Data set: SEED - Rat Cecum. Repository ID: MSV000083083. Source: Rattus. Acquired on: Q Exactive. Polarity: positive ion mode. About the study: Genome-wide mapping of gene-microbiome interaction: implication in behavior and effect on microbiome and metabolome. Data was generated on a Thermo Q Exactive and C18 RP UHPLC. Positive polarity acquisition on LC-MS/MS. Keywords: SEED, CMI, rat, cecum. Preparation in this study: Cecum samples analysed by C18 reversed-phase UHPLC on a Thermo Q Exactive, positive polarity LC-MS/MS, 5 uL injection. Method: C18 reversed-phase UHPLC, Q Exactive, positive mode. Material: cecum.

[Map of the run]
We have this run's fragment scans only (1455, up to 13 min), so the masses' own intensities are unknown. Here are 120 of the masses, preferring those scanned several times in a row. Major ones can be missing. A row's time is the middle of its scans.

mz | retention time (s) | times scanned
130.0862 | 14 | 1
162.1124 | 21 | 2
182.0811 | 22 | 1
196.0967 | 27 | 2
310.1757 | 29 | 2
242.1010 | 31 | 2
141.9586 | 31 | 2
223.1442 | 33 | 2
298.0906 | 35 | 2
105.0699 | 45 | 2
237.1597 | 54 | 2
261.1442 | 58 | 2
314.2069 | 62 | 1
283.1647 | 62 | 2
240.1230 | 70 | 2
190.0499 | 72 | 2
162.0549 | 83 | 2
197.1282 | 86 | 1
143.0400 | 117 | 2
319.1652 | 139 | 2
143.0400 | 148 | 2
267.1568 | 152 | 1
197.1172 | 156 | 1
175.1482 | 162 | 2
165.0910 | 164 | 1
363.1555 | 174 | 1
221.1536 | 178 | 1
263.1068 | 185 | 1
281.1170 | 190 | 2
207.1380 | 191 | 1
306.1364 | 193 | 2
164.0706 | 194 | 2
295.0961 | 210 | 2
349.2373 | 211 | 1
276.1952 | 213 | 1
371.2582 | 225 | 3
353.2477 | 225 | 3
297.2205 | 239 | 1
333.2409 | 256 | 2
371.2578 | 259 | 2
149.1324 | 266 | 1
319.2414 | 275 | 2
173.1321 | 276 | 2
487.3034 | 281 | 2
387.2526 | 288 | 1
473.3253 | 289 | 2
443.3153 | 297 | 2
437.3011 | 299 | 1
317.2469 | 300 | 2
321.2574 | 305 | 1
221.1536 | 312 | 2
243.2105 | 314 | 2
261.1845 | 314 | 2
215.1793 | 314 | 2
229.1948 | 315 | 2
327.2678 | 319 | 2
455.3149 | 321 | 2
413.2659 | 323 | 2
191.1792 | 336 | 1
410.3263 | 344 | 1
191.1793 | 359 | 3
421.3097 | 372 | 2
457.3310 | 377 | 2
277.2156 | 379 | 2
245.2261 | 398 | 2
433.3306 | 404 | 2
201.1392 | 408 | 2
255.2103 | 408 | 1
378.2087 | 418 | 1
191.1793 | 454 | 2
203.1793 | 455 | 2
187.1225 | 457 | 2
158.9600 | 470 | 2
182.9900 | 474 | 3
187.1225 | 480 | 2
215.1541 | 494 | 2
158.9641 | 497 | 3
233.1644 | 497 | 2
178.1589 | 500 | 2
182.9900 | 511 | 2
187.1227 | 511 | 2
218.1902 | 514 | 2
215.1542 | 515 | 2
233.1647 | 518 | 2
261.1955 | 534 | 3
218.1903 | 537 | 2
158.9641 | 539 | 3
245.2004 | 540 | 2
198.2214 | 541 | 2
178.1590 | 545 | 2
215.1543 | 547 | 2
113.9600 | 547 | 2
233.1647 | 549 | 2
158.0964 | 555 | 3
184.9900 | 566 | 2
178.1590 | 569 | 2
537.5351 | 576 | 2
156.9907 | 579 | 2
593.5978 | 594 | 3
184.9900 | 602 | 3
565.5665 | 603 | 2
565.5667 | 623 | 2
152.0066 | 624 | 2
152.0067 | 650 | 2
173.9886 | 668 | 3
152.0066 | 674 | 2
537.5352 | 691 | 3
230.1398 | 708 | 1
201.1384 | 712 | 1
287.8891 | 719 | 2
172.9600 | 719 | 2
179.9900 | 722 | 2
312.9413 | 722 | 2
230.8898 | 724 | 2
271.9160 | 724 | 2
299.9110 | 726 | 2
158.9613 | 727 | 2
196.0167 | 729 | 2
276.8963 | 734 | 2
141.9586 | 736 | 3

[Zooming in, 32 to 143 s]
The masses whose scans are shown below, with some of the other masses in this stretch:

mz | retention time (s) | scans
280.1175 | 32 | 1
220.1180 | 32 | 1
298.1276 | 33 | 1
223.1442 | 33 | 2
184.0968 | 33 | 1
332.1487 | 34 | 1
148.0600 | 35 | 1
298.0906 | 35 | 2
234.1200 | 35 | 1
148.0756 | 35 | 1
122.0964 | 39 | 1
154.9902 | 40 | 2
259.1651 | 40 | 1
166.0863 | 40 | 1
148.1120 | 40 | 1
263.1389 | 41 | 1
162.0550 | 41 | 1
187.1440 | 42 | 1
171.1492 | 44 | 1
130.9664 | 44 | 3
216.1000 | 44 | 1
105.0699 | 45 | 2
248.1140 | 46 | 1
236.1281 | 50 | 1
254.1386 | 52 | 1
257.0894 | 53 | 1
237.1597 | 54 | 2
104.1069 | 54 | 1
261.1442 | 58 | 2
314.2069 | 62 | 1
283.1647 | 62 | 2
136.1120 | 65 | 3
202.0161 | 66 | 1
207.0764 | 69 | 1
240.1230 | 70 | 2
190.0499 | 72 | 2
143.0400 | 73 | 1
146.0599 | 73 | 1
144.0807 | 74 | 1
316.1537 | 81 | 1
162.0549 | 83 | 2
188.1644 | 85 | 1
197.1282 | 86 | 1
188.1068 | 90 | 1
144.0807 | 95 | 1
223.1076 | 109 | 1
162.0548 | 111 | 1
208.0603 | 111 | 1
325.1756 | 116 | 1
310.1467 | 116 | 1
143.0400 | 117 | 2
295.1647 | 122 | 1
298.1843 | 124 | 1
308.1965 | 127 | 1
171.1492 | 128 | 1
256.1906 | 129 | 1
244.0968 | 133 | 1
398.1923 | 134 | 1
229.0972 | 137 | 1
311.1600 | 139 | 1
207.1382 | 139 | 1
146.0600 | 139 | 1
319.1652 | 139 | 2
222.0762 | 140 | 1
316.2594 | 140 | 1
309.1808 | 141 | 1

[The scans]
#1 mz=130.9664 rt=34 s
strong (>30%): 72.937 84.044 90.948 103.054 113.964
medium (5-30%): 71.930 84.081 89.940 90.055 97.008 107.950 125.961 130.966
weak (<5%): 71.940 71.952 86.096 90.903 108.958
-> Reads as iron adduct ion (FeC2H5NO2+). Estimated probability 0.97.

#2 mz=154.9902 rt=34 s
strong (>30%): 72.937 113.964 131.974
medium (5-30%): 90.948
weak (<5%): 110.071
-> Likely inorganic or metal-containing ion. Estimated probability 0.80.

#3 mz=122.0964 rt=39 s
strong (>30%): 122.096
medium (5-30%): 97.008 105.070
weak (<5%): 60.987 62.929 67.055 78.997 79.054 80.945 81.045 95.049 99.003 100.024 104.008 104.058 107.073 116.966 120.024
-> Composition C8H12N+; not identified further.

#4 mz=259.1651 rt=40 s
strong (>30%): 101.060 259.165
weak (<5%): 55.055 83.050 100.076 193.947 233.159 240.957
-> Composition C12H23N2O4+; not identified further. Estimated probability 0.98.
Annotated peaks: 55.055 C4H7+; 83.050 C5H7O+; 100.076 C5H10NO+; 101.060 C5H9O2+; 259.165 C12H23N2O4+ (precursor)

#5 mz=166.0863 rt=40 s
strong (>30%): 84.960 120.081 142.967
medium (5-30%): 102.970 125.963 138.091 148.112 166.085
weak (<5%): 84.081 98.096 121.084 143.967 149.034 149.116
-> Composition C9H12NO2+; not identified further. Much of the strong signal is not assigned to this ion.

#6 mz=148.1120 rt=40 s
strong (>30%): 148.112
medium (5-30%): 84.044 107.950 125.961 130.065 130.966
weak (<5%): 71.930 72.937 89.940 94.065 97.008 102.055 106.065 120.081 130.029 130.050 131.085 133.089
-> Composition C10H14N+; not identified further. May be an in-source fragment.

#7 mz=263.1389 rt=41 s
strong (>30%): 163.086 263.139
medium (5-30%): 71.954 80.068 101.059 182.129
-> Likely formula C14H18N2O3 ([M+H]+, ion C14H19N2O3+). Estimated probability 0.88.
Annotated peaks: 101.059 C5H9O2+; 163.086 C9H11N2O+; 263.139 C14H19N2O3+ (precursor)

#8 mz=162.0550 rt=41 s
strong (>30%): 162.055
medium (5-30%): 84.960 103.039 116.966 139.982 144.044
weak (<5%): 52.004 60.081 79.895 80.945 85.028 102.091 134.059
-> Composition C9H8NO2+; not identified further.

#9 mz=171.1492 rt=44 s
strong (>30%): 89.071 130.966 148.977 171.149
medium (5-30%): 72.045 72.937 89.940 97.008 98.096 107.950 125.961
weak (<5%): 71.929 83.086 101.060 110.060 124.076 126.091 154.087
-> Ion formula probably C9H19N2O+. Much of the strong signal is not assigned to this ion.

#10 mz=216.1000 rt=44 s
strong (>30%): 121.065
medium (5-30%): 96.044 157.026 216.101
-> Likely formula C13H13NO2 ([M+H]+, ion C13H14NO2+). Estimated probability 0.85.
Annotated peaks: 96.044 C5H6NO+; 121.065 C8H9O+ loss of C5H5NO; 216.101 C13H14NO2+ (precursor)

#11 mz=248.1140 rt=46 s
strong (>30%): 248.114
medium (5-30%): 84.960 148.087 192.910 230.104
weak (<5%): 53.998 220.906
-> Likely formula C11H13N5O2 ([M+H]+, ion C11H14N5O2+). This scan alone may not settle the call. Estimated probability 0.71.
Annotated peaks: 53.998 C2NO+; 148.087 C8H10N3+; 230.104 C11H12N5O+ loss of H2O; 248.114 C11H14N5O2+ (precursor)

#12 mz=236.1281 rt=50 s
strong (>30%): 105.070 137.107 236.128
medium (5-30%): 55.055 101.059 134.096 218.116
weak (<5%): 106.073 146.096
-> Likely formula C13H17NO3 ([M+H]+, ion C13H18NO3+). Estimated probability 0.72.
Annotated peaks: 55.055 C4H7+; 101.059 C5H9O2+; 105.070 C8H9+; 134.096 C9H12N+; 236.128 C13H18NO3+ (precursor)
Structure candidates for C13H17NO3 [M+H]+, most likely first: 4-hydroxy-1-(2-phenylethyl)pyrrolidine-2-carboxylic acid, O=C(O)C1CC(O)CN1CCc1ccccc1: 10%; other: 90%

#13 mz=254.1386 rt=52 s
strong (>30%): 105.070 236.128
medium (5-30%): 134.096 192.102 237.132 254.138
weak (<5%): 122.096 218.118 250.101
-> Likely formula C13H19NO4 ([M+H]+, ion C13H20NO4+). Estimated probability 0.97.
Annotated peaks: 105.070 C8H9+; 122.096 C8H12N+; 134.096 C9H12N+; 192.102 C11H14NO2+ loss of C2H6O2; 236.128 C13H18NO3+ loss of H2O; 254.138 C13H20NO4+ (precursor)

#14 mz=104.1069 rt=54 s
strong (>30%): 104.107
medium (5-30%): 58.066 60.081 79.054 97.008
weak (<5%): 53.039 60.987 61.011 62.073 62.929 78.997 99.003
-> Best structure, with high confidence: Choline, C[N+](C)(C)CCO (C5H14NO, [M]+). Estimated probability 0.93. Class: Organonitrogen compounds.
Annotated peaks: 53.039 C4H5+; 58.066 C3H8N+ dimethyliminium; 60.081 C3H10N+ protonated trimethylamine; 104.107 C5H14NO+ (precursor)
Structure candidates for C5H14NO [M]+, most likely first: Choline, C[N+](C)(C)CCO: 93%; other: 7%

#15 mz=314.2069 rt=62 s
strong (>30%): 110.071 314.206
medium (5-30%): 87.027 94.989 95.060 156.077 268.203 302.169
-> Composition C15H28N3O4+; not identified further. Estimated probability 0.99.
Annotated peaks: 95.060 C5H7N2+; 110.071 C5H8N3+; 156.077 C6H10N3O2+; 268.203 C14H26N3O2+ loss of CH2O2; 314.206 C15H28N3O4+ (precursor)

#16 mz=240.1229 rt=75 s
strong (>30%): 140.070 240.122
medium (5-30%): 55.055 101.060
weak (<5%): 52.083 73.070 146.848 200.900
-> Composition C12H18NO4+; not identified further. Estimated probability 0.99.
Annotated peaks: 55.055 C4H7+; 101.060 C5H9O2+; 140.070 C7H10NO2+; 240.122 C12H18NO4+ (precursor)
Structure candidates for C12H17NO4 [M+H]+, most likely first: CCc1c(O)c(=O)ccn1CCCCC(=O)O (in silico): 17%; other: 83%

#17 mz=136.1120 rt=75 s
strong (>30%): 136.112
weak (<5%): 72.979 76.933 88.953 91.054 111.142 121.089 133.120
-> Composition C9H14N+; not identified further. Estimated probability 1.00.
Annotated peaks: 91.054 C7H7+ loss of C2H7N; 121.089 C8H11N+•; 136.112 C9H14N+ (precursor)

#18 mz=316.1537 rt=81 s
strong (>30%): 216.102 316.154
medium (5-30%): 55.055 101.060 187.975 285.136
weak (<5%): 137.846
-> Composition C18H22NO4+; not identified further. Estimated probability 0.98.
Annotated peaks: 55.055 C4H7+; 101.060 C5H9O2+; 216.102 C13H14NO2+; 285.136 C17H19NO3+•; 316.154 C18H22NO4+ (precursor)

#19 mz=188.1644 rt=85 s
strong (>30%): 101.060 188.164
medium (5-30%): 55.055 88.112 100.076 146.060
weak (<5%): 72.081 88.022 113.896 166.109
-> Likely formula C10H21NO2 ([M+H]+, ion C10H22NO2+). Estimated probability 0.97.
Annotated peaks: 55.055 C4H7+; 72.081 C4H10N+; 88.112 C5H14N+; 100.076 C5H10NO+ loss of C5H12O; 101.060 C5H9O2+ loss of C5H13N; 188.164 C10H22NO2+ (precursor)

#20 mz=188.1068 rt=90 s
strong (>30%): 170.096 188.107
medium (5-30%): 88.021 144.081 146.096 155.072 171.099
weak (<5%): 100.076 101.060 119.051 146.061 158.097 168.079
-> Composition C12H14NO+; not identified further. Estimated probability 1.00.
Annotated peaks: 100.076 C5H10NO+ loss of C7H4; 144.081 C10H10N+ loss of C2H4O; 146.061 C9H8NO+ loss of C3H6; 146.096 C10H12N+ loss of C2H2O; 155.072 C11H9N+•; 158.097 C11H12N+ loss of CH2O; 170.096 C12H12N+ loss of H2O; 188.107 C12H14NO+ (precursor)

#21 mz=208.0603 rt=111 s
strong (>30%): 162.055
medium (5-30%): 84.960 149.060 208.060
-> Likely formula C10H9NO4 ([M+H]+, ion C10H10NO4+). Estimated probability 0.92.
Annotated peaks: 149.060 C9H9O2+ loss of CHNO2; 162.055 C9H8NO2+ loss of CH2O2; 208.060 C10H10NO4+ (precursor)

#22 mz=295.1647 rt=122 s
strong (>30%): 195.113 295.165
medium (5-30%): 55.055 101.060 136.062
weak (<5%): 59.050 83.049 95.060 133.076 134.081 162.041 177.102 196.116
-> Composition C15H23N2O4+; not identified further. Estimated probability 1.00.
Annotated peaks: 55.055 C4H7+; 83.049 C5H7O+; 95.060 C5H7N2+; 101.060 C5H9O2+; 133.076 C8H9N2+; 134.081 C5H12NO3+; 177.102 C10H13N2O+; 195.113 C10H15N2O2+; 295.165 C15H23N2O4+ (precursor)

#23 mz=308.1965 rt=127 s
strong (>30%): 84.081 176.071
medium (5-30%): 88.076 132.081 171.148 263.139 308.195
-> Composition C16H26N3O3+; not identified further. Estimated probability 0.98.
Annotated peaks: 84.081 C5H10N+; 88.076 C4H10NO+; 132.081 C9H10N+; 176.071 C10H10NO2+; 263.139 C14H19N2O3+ loss of C2H7N; 308.195 C16H26N3O3+ (precursor)

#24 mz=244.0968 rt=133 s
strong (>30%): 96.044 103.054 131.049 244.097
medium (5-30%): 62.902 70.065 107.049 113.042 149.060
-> Composition C14H14NO3+; not identified further. Estimated probability 0.94.
Annotated peaks: 70.065 C4H8N+; 96.044 C5H6NO+; 103.054 C8H7+; 107.049 C7H7O+; 131.049 C9H7O+; 149.060 C9H9O2+ loss of C5H5NO; 244.097 C14H14NO3+ (precursor)

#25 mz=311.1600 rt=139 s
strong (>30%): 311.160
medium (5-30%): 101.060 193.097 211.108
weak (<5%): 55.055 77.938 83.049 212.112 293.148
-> Ion formula probably C15H23N2O5+. Estimated probability 0.68.
Annotated peaks: 55.055 C4H7+; 83.049 C5H7O+; 101.060 C5H9O2+; 193.097 C10H13N2O2+; 211.108 C10H15N2O3+; 311.160 C15H23N2O5+ (precursor)
Structure candidates for C15H22N2O5 [M+H]+, most likely first: 5-[[3-(4-carboxybutoxy)-2-pyridinyl]amino]pentanoic acid, O=C(O)CCCCNc1ncccc1OCCCCC(=O)O: 31%; O=C(O)CCCCN(CCCCC(=O)O)c1ncccc1O (in silico): 3%; other: 66%

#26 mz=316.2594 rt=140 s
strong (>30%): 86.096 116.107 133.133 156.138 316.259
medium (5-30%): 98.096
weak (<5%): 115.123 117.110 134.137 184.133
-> Formula C16H33N3O3 ([M+H]+), rings plus double bonds: 2. No structure assigned.
Annotated peaks: 86.096 C5H12N+; 98.096 C6H12N+; 116.107 C6H14NO+; 133.133 C6H17N2O+; 156.138 C9H18NO+; 316.259 C16H34N3O3+ (precursor)

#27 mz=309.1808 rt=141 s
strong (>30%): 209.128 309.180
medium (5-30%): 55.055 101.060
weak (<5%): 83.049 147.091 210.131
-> Ion formula probably C16H25N2O4+. Estimated probability 0.58.
Annotated peaks: 55.055 C4H7+; 83.049 C5H7O+; 101.060 C5H9O2+; 147.091 C9H11N2+; 209.128 C11H17N2O2+; 309.180 C16H25N2O4+ (precursor)

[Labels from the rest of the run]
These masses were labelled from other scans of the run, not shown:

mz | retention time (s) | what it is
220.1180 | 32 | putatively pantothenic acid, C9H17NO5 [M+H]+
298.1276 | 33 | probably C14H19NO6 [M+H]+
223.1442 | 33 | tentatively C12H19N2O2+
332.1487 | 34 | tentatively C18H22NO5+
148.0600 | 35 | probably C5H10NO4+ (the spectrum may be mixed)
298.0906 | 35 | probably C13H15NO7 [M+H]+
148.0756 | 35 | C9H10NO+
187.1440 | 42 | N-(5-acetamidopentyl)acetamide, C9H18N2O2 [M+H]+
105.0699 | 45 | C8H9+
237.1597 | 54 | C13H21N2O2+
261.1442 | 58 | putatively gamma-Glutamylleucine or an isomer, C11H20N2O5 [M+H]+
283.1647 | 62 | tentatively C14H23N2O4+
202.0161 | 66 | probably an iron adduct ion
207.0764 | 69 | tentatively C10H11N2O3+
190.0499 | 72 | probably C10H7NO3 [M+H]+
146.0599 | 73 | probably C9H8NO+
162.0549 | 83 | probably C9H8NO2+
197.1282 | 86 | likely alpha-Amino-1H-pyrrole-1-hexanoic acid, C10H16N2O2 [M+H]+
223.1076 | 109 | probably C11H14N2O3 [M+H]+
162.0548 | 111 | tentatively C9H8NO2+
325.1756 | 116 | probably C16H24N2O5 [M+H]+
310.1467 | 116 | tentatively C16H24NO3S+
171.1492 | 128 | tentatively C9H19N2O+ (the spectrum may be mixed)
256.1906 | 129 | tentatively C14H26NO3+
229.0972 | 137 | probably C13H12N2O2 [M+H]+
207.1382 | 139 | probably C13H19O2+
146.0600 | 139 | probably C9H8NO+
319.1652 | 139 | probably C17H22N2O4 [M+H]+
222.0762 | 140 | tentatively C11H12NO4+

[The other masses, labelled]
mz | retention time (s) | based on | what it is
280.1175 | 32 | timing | probably [M+H-H2O]+ of the molecule that gives 298.1276 (C14H19NO6)
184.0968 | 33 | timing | probably [M+H-2H2O]+ of the molecule that gives 220.1180 (putatively pantothenic acid)
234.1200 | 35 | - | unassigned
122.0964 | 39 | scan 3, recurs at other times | probably C8H12N+ (perhaps background, or a peak's tail)
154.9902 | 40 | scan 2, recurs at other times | probably an inorganic or metal-containing ion (perhaps background, or a peak's tail)
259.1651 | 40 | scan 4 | C12H23N2O4+
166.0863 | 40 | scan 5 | probably C9H12NO2+ (the spectrum may be mixed)
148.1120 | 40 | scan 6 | probably C10H14N+
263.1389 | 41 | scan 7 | probably C14H18N2O3 [M+H]+
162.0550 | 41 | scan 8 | probably C9H8NO2+
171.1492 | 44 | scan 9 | tentatively C9H19N2O+ (the spectrum may be mixed)
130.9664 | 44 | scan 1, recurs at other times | probably an iron adduct ion (perhaps background, or a peak's tail)
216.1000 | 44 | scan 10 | probably C13H13NO2 [M+H]+
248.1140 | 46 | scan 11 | probably C11H13N5O2 [M+H]+
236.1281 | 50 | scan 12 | probably C13H17NO3 [M+H]+
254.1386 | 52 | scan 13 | probably C13H19NO4 [M+H]+
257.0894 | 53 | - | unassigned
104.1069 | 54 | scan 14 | Choline, C5H14NO [M]+
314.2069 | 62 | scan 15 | C15H28N3O4+
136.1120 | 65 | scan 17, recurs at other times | C9H14N+ (perhaps background, or a peak's tail)
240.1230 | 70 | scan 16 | C12H18NO4+
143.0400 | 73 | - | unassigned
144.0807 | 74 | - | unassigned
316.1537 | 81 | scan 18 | C18H22NO4+
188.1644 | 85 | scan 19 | probably C10H21NO2 [M+H]+
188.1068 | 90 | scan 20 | C12H14NO+
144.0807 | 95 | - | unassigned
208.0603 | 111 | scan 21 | probably C10H9NO4 [M+H]+
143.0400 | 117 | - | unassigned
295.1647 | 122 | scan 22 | C15H23N2O4+
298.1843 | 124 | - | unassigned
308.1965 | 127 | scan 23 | C16H26N3O3+
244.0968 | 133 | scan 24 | C14H14NO3+
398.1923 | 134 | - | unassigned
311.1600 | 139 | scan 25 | tentatively C15H23N2O5+
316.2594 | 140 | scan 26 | probably C16H33N3O3 [M+H]+
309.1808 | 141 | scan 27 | tentatively C16H25N2O4+

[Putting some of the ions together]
- At 32 s, 2 masses probably come from one molecule, putatively pantothenic acid (C9H17NO5): 220.1180 [M+H]+ and 184.0968 [M+H-2H2O]+.
- At 33 s, 2 masses probably come from one molecule, C14H19NO6: 298.1276 [M+H]+ and 280.1175 [M+H-H2O]+.